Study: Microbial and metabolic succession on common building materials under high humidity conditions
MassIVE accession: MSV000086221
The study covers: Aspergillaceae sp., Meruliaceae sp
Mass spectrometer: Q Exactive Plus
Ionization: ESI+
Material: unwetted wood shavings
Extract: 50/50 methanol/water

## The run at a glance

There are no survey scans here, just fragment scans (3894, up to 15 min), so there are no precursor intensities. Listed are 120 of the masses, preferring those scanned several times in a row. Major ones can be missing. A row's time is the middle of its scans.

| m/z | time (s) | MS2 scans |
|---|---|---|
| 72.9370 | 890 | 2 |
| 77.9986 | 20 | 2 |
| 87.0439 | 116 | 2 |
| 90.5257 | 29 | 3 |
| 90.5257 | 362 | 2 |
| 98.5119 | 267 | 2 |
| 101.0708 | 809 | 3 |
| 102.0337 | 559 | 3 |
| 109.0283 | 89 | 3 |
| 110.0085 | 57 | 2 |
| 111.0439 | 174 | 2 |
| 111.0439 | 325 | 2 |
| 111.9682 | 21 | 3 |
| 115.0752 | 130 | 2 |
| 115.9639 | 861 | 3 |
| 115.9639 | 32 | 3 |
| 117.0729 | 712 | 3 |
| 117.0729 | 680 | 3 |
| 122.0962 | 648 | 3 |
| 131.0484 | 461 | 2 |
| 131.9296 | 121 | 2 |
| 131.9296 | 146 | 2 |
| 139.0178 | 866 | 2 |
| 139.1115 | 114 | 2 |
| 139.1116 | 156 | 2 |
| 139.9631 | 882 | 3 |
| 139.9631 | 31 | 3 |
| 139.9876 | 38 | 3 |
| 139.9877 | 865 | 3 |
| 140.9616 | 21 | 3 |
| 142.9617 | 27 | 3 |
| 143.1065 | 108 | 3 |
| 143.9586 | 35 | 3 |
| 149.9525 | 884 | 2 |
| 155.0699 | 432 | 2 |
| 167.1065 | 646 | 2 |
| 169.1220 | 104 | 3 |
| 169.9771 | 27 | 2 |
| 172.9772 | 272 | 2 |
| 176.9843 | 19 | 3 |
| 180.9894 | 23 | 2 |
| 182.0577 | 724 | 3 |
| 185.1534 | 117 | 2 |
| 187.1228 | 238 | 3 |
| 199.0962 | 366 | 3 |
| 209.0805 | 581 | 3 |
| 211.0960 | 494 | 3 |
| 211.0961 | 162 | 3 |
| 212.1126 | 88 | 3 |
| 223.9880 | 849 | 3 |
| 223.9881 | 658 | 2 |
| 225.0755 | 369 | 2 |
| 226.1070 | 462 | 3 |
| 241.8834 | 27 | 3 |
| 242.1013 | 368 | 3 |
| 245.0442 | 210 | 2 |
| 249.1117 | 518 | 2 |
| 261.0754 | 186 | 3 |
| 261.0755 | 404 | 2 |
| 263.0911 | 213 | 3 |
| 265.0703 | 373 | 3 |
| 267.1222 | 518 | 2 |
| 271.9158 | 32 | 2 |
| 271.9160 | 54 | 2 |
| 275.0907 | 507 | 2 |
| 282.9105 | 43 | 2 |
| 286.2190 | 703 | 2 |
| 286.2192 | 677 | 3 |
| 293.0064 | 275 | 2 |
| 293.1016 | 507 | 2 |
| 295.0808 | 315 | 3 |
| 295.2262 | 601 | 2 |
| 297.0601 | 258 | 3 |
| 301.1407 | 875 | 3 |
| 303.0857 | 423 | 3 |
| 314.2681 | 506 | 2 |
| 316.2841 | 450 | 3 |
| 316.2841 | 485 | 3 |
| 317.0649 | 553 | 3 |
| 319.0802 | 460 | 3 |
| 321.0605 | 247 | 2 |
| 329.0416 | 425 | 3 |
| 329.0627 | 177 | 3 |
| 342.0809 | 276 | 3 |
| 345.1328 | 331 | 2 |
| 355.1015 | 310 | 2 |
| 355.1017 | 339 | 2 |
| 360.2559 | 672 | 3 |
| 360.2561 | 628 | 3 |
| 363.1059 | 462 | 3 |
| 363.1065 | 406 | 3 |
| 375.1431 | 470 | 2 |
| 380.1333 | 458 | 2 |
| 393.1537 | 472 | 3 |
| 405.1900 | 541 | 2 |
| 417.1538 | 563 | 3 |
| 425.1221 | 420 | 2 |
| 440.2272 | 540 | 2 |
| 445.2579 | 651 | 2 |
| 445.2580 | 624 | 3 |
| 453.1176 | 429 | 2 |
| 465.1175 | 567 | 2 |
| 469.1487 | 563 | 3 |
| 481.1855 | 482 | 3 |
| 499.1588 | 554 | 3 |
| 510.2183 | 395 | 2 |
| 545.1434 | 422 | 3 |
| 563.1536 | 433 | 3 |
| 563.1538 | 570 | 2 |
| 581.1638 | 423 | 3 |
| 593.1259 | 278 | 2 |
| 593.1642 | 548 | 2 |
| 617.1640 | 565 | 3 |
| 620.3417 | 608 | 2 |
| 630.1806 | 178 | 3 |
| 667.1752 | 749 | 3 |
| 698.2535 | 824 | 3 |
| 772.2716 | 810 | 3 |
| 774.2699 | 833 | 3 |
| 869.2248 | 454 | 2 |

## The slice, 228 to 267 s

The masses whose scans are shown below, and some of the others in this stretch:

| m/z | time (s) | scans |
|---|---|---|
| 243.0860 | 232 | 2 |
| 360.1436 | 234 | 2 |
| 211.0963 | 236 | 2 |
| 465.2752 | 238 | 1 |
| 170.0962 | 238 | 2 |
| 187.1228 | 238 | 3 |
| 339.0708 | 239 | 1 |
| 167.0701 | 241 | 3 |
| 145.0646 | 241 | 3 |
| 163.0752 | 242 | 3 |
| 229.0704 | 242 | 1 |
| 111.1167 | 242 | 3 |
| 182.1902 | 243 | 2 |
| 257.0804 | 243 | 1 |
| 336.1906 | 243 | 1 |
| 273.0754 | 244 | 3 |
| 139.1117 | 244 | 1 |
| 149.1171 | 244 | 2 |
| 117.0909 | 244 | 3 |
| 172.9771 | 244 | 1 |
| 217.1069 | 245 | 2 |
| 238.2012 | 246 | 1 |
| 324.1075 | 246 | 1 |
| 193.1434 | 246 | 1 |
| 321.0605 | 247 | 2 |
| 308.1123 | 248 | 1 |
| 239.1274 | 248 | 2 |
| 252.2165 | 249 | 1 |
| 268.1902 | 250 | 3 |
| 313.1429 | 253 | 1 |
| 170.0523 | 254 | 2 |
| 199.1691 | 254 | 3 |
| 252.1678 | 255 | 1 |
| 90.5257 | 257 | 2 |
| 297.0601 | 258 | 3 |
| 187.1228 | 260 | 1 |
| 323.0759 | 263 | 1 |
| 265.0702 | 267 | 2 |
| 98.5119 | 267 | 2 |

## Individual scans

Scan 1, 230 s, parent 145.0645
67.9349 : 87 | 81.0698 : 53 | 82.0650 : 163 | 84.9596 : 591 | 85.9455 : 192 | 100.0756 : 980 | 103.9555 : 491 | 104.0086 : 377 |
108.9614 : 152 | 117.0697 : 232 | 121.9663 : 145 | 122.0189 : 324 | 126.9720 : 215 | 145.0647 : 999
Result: Ion formula C10H9O+; adduct and structure open. Another ion of the same compound would help confirm this. Some main peaks are unassigned, so the spectrum may be mixed.

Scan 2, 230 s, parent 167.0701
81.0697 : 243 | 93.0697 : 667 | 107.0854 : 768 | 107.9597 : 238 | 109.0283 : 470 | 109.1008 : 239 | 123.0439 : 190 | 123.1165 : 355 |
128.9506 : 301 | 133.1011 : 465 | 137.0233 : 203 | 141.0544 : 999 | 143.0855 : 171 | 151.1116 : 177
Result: Ion formula C9H11O3+; adduct and structure open. (p = 1.00).
Annotated peaks:
- 141.0544: C7H9O3+
- 137.0233: C7H5O3+
- 123.0439: C7H7O2+
- 109.0283: C6H5O2+
- 93.0697: C7H9+
- 81.0697: C6H9+

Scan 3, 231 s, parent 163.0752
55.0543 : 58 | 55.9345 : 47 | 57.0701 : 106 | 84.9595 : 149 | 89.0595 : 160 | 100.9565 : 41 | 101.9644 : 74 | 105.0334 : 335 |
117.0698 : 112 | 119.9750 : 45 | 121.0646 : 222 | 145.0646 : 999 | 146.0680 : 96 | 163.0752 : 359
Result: Ion C10H11O2+, likely [M+H]+ of C10H10O2; structure open. (p = 0.78).
Annotated peaks:
- 163.0752: C10H11O2+ precursor
- 145.0646: C10H9O+
- 121.0646: C8H9O+
- 117.0698: C9H9+
- 105.0334: C7H5O+
- 55.0543: C4H7+
Ranked candidates for C10H10O2 [M+H]+:
- 34% Benzoylacetone, CC(=O)CC(=O)c1ccccc1
- 66% not listed

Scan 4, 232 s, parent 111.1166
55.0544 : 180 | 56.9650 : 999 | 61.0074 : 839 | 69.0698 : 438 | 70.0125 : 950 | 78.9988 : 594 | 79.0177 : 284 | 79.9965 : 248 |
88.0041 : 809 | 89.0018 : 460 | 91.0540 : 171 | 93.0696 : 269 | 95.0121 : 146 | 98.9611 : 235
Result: Ion formula probably C8H15+. Possibly formed in the source. Some main peaks are unassigned, so the spectrum may be mixed.

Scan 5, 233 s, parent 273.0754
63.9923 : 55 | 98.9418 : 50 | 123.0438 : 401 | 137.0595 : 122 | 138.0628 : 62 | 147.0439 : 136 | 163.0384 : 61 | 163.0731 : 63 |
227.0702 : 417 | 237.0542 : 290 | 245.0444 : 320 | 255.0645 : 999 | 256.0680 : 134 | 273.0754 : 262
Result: Ion C15H13O5+, likely [M+H]+ of C15H12O5; structure open. (p = 0.85).
Annotated peaks:
- 273.0754: C15H13O5+ precursor
- 255.0645: C15H11O4+
- 245.0444: C13H9O5+
- 237.0542: C15H9O3+
- 227.0702: C14H11O3+
- 163.0384: C9H7O3+
- 147.0439: C9H7O2+
- 137.0595: C8H9O2+
- 123.0438: C7H7O2+

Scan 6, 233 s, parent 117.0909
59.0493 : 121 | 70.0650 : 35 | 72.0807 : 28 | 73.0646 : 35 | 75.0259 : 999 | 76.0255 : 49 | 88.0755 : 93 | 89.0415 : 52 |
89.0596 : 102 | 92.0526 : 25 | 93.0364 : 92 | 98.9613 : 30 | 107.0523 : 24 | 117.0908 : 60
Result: Ion formula C6H13O2+; adduct and structure open. This scan alone may not settle the call. Some main peaks are unassigned, so the spectrum may be mixed.

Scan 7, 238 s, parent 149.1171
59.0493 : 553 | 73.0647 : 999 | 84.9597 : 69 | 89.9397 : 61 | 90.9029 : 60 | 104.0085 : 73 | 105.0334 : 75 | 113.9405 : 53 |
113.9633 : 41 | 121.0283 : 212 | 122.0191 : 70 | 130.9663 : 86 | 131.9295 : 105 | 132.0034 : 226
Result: Ion C7H17O3+, likely [M+H]+ of C7H16O3; structure open. (p = 0.97). Class: Organooxygen compounds.
Annotated peaks:
- 73.0647: C4H9O+
- 59.0493: C3H7O+

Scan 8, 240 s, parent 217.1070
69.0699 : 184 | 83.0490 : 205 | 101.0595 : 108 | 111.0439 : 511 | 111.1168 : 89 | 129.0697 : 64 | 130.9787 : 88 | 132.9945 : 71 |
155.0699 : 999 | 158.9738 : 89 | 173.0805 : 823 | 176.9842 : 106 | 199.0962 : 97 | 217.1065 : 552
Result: Ion formula C10H17O5+; adduct and structure open. (p = 0.99).
Annotated peaks:
- 217.1065: C10H17O5+ precursor
- 199.0962: C10H15O4+
- 173.0805: C8H13O4+
- 155.0699: C8H11O3+
- 111.1168: C8H15+
- 111.0439: C6H7O2+
- 101.0595: C5H9O2+
- 83.0490: C5H7O+
- 69.0699: C5H9+

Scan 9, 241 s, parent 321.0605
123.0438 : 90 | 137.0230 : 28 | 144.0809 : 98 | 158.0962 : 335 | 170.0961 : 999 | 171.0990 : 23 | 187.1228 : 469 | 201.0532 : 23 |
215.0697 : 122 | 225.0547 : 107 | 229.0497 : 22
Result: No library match. Ranked ion formulas (unconfirmed): C13H15ClN2NaO4+, score 0.11. By mass alone: 123.0438 C7H7O2+.

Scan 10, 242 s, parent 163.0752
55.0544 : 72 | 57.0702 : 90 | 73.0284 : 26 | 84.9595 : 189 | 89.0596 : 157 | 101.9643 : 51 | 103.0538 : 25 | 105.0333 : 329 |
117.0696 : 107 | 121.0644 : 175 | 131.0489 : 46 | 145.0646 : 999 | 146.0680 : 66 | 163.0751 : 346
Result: Ion formula C10H11O2+; adduct and structure open. Possibly formed in the source. (p = 1.00).
Annotated peaks:
- 163.0751: C10H11O2+ precursor
- 145.0646: C10H9O+
- 131.0489: C9H7O+
- 121.0644: C8H9O+
- 117.0696: C9H9+
- 105.0333: C7H5O+
- 55.0544: C4H7+

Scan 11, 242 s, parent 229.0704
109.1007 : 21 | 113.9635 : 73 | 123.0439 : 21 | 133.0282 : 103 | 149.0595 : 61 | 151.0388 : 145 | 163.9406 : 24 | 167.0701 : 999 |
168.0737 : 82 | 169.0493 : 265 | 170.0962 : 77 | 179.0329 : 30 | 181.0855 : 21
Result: Ion C10H13O6+, likely [M+H]+ of C10H12O6; structure open. (p = 0.94).
Annotated peaks:
- 169.0493: C8H9O4+
- 167.0701: C9H11O3+
- 151.0388: C8H7O3+
- 149.0595: C9H9O2+
- 133.0282: C8H5O2+
Ranked candidates for C10H12O6 [M+H]+:
- 19% 3-(3,4-dihydroxy-5-methoxyphenyl)-3-hydroxypropanoic acid, COc1cc(C(O)CC(=O)O)cc(O)c1O
- 5% methyl 2-hydroxy-3-(2,4,6-trihydroxyphenyl)propanoate, COC(=O)C(O)Cc1c(O)cc(O)cc1O
- 76% not listed

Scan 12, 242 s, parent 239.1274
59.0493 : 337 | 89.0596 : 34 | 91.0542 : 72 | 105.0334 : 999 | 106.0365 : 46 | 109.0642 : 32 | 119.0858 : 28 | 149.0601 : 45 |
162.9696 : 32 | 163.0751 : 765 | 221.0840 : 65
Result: Ion C13H19O4+, likely [M+H]+ of C13H18O4; structure open. (p = 0.99).
Annotated peaks:
- 163.0751: C10H11O2+
- 149.0601: C9H9O2+
- 105.0334: C7H5O+
- 91.0542: C7H7+
- 59.0493: C3H7O+
Ranked candidates for C13H18O4 [M+H]+:
- 14% 2-[2-(2-methoxyethoxy)ethoxy]-1-phenylethanone, COCCOCCOCC(=O)c1ccccc1
- 9% 1-(2-hydroxypropoxy)propan-2-yl benzoate, CC(O)COCC(C)OC(=O)c1ccccc1
- 77% not listed

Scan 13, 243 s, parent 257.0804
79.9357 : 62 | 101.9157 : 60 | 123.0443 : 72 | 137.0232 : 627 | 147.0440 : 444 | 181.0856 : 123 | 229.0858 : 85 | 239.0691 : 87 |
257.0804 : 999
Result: Ion C15H13O4+, likely [M+H]+ of C15H12O4; structure open. (p = 0.84).
Annotated peaks:
- 257.0804: C15H13O4+ precursor
- 239.0691: C15H11O3+
- 229.0858: C14H13O3+
- 147.0440: C9H7O2+
- 137.0232: C7H5O3+
- 123.0443: C7H7O2+
Ranked candidates for C15H12O4 [M+H]+:
- 20% isoliquiritigenin, O=C(C=Cc1ccc(O)cc1)c1ccc(O)cc1O
- 11% Liquiritigenin, O=C1CC(c2ccc(O)cc2)Oc2cc(O)ccc21
- 8% O=C1C(=C2C=CC(O)=CC2)COc2cc(O)ccc21
- 4% 2-Dehydro-O-desmethylangolensin, C=C(C(=O)c1ccc(O)cc1O)c1ccc(O)cc1
- 57% not listed

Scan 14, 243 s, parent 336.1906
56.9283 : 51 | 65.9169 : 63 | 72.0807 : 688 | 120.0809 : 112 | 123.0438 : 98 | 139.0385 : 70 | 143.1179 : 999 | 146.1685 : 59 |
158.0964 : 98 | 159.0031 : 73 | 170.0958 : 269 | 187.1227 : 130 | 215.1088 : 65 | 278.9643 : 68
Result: Ion C17H26N3O4+, likely [M+H]+ of C17H25N3O4; structure open. (p = 0.92). Class: Polypeptides.
Annotated peaks:
- 187.1227: C12H15N2+
- 170.0958: C12H12N+
- 158.0964: C11H12N+
- 143.1179: C7H15N2O+
- 139.0385: C7H7O3+
- 123.0438: C7H7O2+
- 120.0809: C8H10N+
- 72.0807: C4H10N+
Ranked candidates for C17H25N3O4 [M+H]+:
- 24% Ala-Val-Phe, CC(N)C(=O)NC(C(=O)NC(Cc1ccccc1)C(=O)O)C(C)C
- 22% Val-Ala-Phe, CC(NC(=O)C(N)C(C)C)C(=O)NC(Cc1ccccc1)C(=O)O
- 54% not listed

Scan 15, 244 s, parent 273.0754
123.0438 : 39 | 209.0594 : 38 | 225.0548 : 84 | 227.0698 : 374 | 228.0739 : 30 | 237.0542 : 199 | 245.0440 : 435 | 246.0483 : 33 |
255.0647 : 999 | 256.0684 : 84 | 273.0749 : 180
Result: Ion C15H13O5+, likely [M+H]+ of C15H12O5; structure open. (p = 0.85).
Annotated peaks:
- 273.0749: C15H13O5+ precursor
- 255.0647: C15H11O4+
- 245.0440: C13H9O5+
- 237.0542: C15H9O3+
- 227.0698: C14H11O3+
- 225.0548: C14H9O3+

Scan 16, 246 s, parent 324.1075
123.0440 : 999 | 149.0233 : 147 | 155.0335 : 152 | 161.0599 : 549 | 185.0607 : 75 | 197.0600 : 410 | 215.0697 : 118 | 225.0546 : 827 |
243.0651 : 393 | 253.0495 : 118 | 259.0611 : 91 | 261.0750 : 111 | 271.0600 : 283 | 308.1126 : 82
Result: Ion formula C15H18NO7+; adduct and structure open. (p = 1.00).
Annotated peaks:
- 271.0600: C15H11O5+
- 261.0750: C14H13O5+
- 253.0495: C15H9O4+
- 243.0651: C14H11O4+
- 225.0546: C14H9O3+
- 215.0697: C13H11O3+
- 197.0600: C13H9O2+
- 161.0599: C10H9O2+
- 155.0335: C7H7O4+
- 149.0233: C8H5O3+
- 123.0440: C7H7O2+

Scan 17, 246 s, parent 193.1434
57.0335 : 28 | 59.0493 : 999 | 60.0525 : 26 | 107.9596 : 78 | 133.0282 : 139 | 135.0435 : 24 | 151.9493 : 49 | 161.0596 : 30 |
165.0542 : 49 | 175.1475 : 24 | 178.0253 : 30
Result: Ion C9H21O4+, likely [M+H]+ of C9H20O4; structure open. (p = 0.94). Class: Organooxygen compounds.
Annotated peaks:
- 59.0493: C3H7O+
Ranked candidates for C9H20O4 [M+H]+:
- 26% 2-[2-(2-hydroxypropoxy)propoxy]propan-1-ol, CC(O)COC(C)COC(C)CO
- 3% 3-[3-(3-hydroxypropoxy)propoxy]propan-1-ol, OCCCOCCCOCCCO
- 71% not listed

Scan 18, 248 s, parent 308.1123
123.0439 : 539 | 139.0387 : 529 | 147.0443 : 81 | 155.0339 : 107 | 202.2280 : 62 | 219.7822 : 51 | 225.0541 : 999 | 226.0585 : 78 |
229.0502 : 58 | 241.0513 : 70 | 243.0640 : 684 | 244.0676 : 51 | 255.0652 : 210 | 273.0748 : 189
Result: Ion C15H18NO6+, likely [M+NH4]+ of C15H14O6; structure open. (p = 0.94).
Annotated peaks:
- 273.0748: C15H13O5+
- 255.0652: C15H11O4+
- 243.0640: C14H11O4+
- 229.0502: C13H9O4+
- 225.0541: C14H9O3+
- 155.0339: C7H7O4+
- 147.0443: C9H7O2+
- 139.0387: C7H7O3+
- 123.0439: C7H7O2+

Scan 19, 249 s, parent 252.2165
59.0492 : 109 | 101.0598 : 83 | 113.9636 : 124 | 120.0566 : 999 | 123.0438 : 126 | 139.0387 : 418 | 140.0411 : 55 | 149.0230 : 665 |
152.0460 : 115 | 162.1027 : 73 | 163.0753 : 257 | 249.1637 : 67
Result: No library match. Formula: undetermined.

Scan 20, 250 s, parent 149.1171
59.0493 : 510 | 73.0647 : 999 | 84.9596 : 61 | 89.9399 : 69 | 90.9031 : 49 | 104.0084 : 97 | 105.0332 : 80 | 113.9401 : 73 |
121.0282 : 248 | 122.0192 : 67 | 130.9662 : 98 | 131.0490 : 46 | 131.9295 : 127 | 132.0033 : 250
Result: Ion C7H17O3+, likely [M+H]+ of C7H16O3; structure open. (p = 0.97). Class: Organooxygen compounds.
Annotated peaks:
- 73.0647: C4H9O+
- 59.0493: C3H7O+

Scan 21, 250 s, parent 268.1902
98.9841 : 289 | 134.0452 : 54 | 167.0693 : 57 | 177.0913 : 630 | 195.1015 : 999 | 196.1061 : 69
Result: Ion formula C15H26NO3+; adduct and structure open. (p = 0.99).
Annotated peaks:
- 195.1015: C11H15O3+
- 167.0693: C9H11O3+

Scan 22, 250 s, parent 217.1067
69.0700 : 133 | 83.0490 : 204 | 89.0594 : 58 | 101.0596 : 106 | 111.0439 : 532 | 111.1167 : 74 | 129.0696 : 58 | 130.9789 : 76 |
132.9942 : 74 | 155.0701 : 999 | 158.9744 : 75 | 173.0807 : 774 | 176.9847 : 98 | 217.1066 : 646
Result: Ion formula C10H17O5+; adduct and structure open. (p = 0.99).
Annotated peaks:
- 217.1066: C10H17O5+ precursor
- 173.0807: C8H13O4+
- 155.0701: C8H11O3+
- 111.1167: C8H15+
- 111.0439: C6H7O2+
- 101.0596: C5H9O2+
- 89.0594: C4H9O2+
- 83.0490: C5H7O+
- 69.0700: C5H9+

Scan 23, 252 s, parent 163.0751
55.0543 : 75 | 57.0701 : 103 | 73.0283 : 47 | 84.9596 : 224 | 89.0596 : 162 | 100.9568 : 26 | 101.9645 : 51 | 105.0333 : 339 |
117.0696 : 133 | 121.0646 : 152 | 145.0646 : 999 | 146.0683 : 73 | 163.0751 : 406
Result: Ion formula C10H11O2+; adduct and structure open. Possibly formed in the source. (p = 1.00).
Annotated peaks:
- 163.0751: C10H11O2+ precursor
- 145.0646: C10H9O+
- 121.0646: C8H9O+
- 117.0696: C9H9+
- 105.0333: C7H5O+
- 73.0283: C3H5O2+
- 55.0543: C4H7+

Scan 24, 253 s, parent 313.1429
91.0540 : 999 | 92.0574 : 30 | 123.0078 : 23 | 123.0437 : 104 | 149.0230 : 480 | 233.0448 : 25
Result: [M+H]+ of C19H20O4: Benzyl butyl phthalate, CCCCOC(=O)c1ccccc1C(=O)OCc1ccccc1, or an isomer much like it. (p = 0.96).
Annotated peaks:
- 149.0230: C8H5O3+
- 123.0437: C7H7O2+
- 91.0540: C7H7+
Ranked candidates for C19H20O4 [M+H]+:
- 47% Benzyl butyl phthalate, CCCCOC(=O)c1ccccc1C(=O)OCc1ccccc1
- 53% not listed

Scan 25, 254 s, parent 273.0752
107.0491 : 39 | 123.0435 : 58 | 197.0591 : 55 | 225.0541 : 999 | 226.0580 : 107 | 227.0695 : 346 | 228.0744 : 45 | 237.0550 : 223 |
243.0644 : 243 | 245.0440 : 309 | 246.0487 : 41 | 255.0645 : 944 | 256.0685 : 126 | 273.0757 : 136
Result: Ion C15H13O5+, likely [M+H]+ of C15H12O5; structure open. (p = 0.95).
Annotated peaks:
- 273.0757: C15H13O5+ precursor
- 255.0645: C15H11O4+
- 245.0440: C13H9O5+
- 243.0644: C14H11O4+
- 237.0550: C15H9O3+
- 227.0695: C14H11O3+
- 225.0541: C14H9O3+
- 197.0591: C13H9O2+
- 123.0435: C7H7O2+
Ranked candidates for C15H12O5 [M+H]+:
- 20% Oc1cc2c(c3c1OCO3)-c1c(O)cccc1C(O)C2
- 12% Oc1cccc2c1-c1c(cc3c(c1O)OCO3)CC2O
- 8% Glycinol, Oc1ccc2c(c1)OCC1(O)c3ccc(O)cc3OC21
- 60% not listed

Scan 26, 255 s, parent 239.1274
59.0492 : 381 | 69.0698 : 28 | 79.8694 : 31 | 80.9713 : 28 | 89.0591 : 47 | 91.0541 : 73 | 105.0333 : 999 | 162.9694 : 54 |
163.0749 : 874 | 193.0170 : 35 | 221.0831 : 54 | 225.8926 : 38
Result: Ion C13H19O4+, likely [M+H]+ of C13H18O4; structure open. (p = 0.98).
Annotated peaks:
- 163.0749: C10H11O2+
- 105.0333: C7H5O+
- 91.0541: C7H7+
- 89.0591: C4H9O2+
- 59.0492: C3H7O+
Ranked candidates for C13H18O4 [M+H]+:
- 14% 2-[2-(2-methoxyethoxy)ethoxy]-1-phenylethanone, COCCOCCOCC(=O)c1ccccc1
- 9% 1-(2-hydroxypropoxy)propan-2-yl benzoate, CC(O)COCC(C)OC(=O)c1ccccc1
- 77% not listed

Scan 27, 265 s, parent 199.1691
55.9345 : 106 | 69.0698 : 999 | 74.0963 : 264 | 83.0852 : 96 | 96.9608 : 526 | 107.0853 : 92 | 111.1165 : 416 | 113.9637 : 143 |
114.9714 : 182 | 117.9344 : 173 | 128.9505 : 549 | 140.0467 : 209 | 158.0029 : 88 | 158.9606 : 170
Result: Ion C12H23O2+, likely [M+H]+ of C12H22O2; structure open. Some main peaks are unassigned, so the spectrum may be mixed.

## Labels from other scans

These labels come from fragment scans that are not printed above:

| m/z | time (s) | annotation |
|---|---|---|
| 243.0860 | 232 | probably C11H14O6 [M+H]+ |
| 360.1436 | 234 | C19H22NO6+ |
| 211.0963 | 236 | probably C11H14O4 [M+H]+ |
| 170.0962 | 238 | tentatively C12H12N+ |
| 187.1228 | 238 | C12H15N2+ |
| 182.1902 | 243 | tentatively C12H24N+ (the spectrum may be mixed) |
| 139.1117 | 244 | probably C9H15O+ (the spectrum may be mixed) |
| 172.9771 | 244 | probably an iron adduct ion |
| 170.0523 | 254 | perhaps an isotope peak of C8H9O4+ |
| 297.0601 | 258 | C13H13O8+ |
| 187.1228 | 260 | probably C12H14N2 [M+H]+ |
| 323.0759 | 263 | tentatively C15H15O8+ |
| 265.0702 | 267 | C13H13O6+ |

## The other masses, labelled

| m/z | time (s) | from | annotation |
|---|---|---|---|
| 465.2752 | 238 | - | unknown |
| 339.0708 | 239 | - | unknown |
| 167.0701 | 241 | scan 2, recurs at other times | C9H11O3+ (perhaps background, or a peak's tail) |
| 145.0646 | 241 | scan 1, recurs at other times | probably C10H9O+ (the spectrum may be mixed) (perhaps background, or a peak's tail) |
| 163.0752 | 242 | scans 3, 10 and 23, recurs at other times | probably C10H10O2 [M+H]+ (perhaps background, or a peak's tail) |
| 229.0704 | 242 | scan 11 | probably C10H12O6 [M+H]+ |
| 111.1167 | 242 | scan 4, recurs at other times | tentatively C8H15+ (the spectrum may be mixed) (perhaps background, or a peak's tail) |
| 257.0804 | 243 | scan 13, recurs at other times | probably C15H12O4 [M+H]+ (perhaps background, or a peak's tail) |
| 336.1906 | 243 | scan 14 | probably C17H25N3O4 [M+H]+ |
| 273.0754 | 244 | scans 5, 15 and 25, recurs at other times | probably C15H12O5 [M+H]+ (perhaps background, or a peak's tail) |
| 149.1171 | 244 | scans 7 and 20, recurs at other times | probably C7H16O3 [M+H]+ (perhaps background, or a peak's tail) |
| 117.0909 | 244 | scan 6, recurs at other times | probably C6H13O2+ (the spectrum may be mixed) (perhaps background, or a peak's tail) |
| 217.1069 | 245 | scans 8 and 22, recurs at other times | C10H17O5+ (perhaps background, or a peak's tail) |
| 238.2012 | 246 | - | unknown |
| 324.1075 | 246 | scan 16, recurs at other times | C15H18NO7+ (perhaps background, or a peak's tail) |
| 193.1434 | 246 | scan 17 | probably C9H20O4 [M+H]+ |
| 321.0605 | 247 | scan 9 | unknown |
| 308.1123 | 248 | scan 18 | probably C15H14O6 [M+NH4]+ |
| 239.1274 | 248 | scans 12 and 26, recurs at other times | probably C13H18O4 [M+H]+ (perhaps background, or a peak's tail) |
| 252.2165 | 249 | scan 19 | unknown |
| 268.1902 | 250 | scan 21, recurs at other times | C15H26NO3+ (perhaps background, or a peak's tail) |
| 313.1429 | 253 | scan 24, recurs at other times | Benzyl butyl phthalate or an isomer, C19H20O4 [M+H]+, usually a lab contaminant (perhaps background, or a peak's tail) |
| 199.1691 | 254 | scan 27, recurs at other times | probably C12H22O2 [M+H]+ (the spectrum may be mixed) (perhaps background, or a peak's tail) |
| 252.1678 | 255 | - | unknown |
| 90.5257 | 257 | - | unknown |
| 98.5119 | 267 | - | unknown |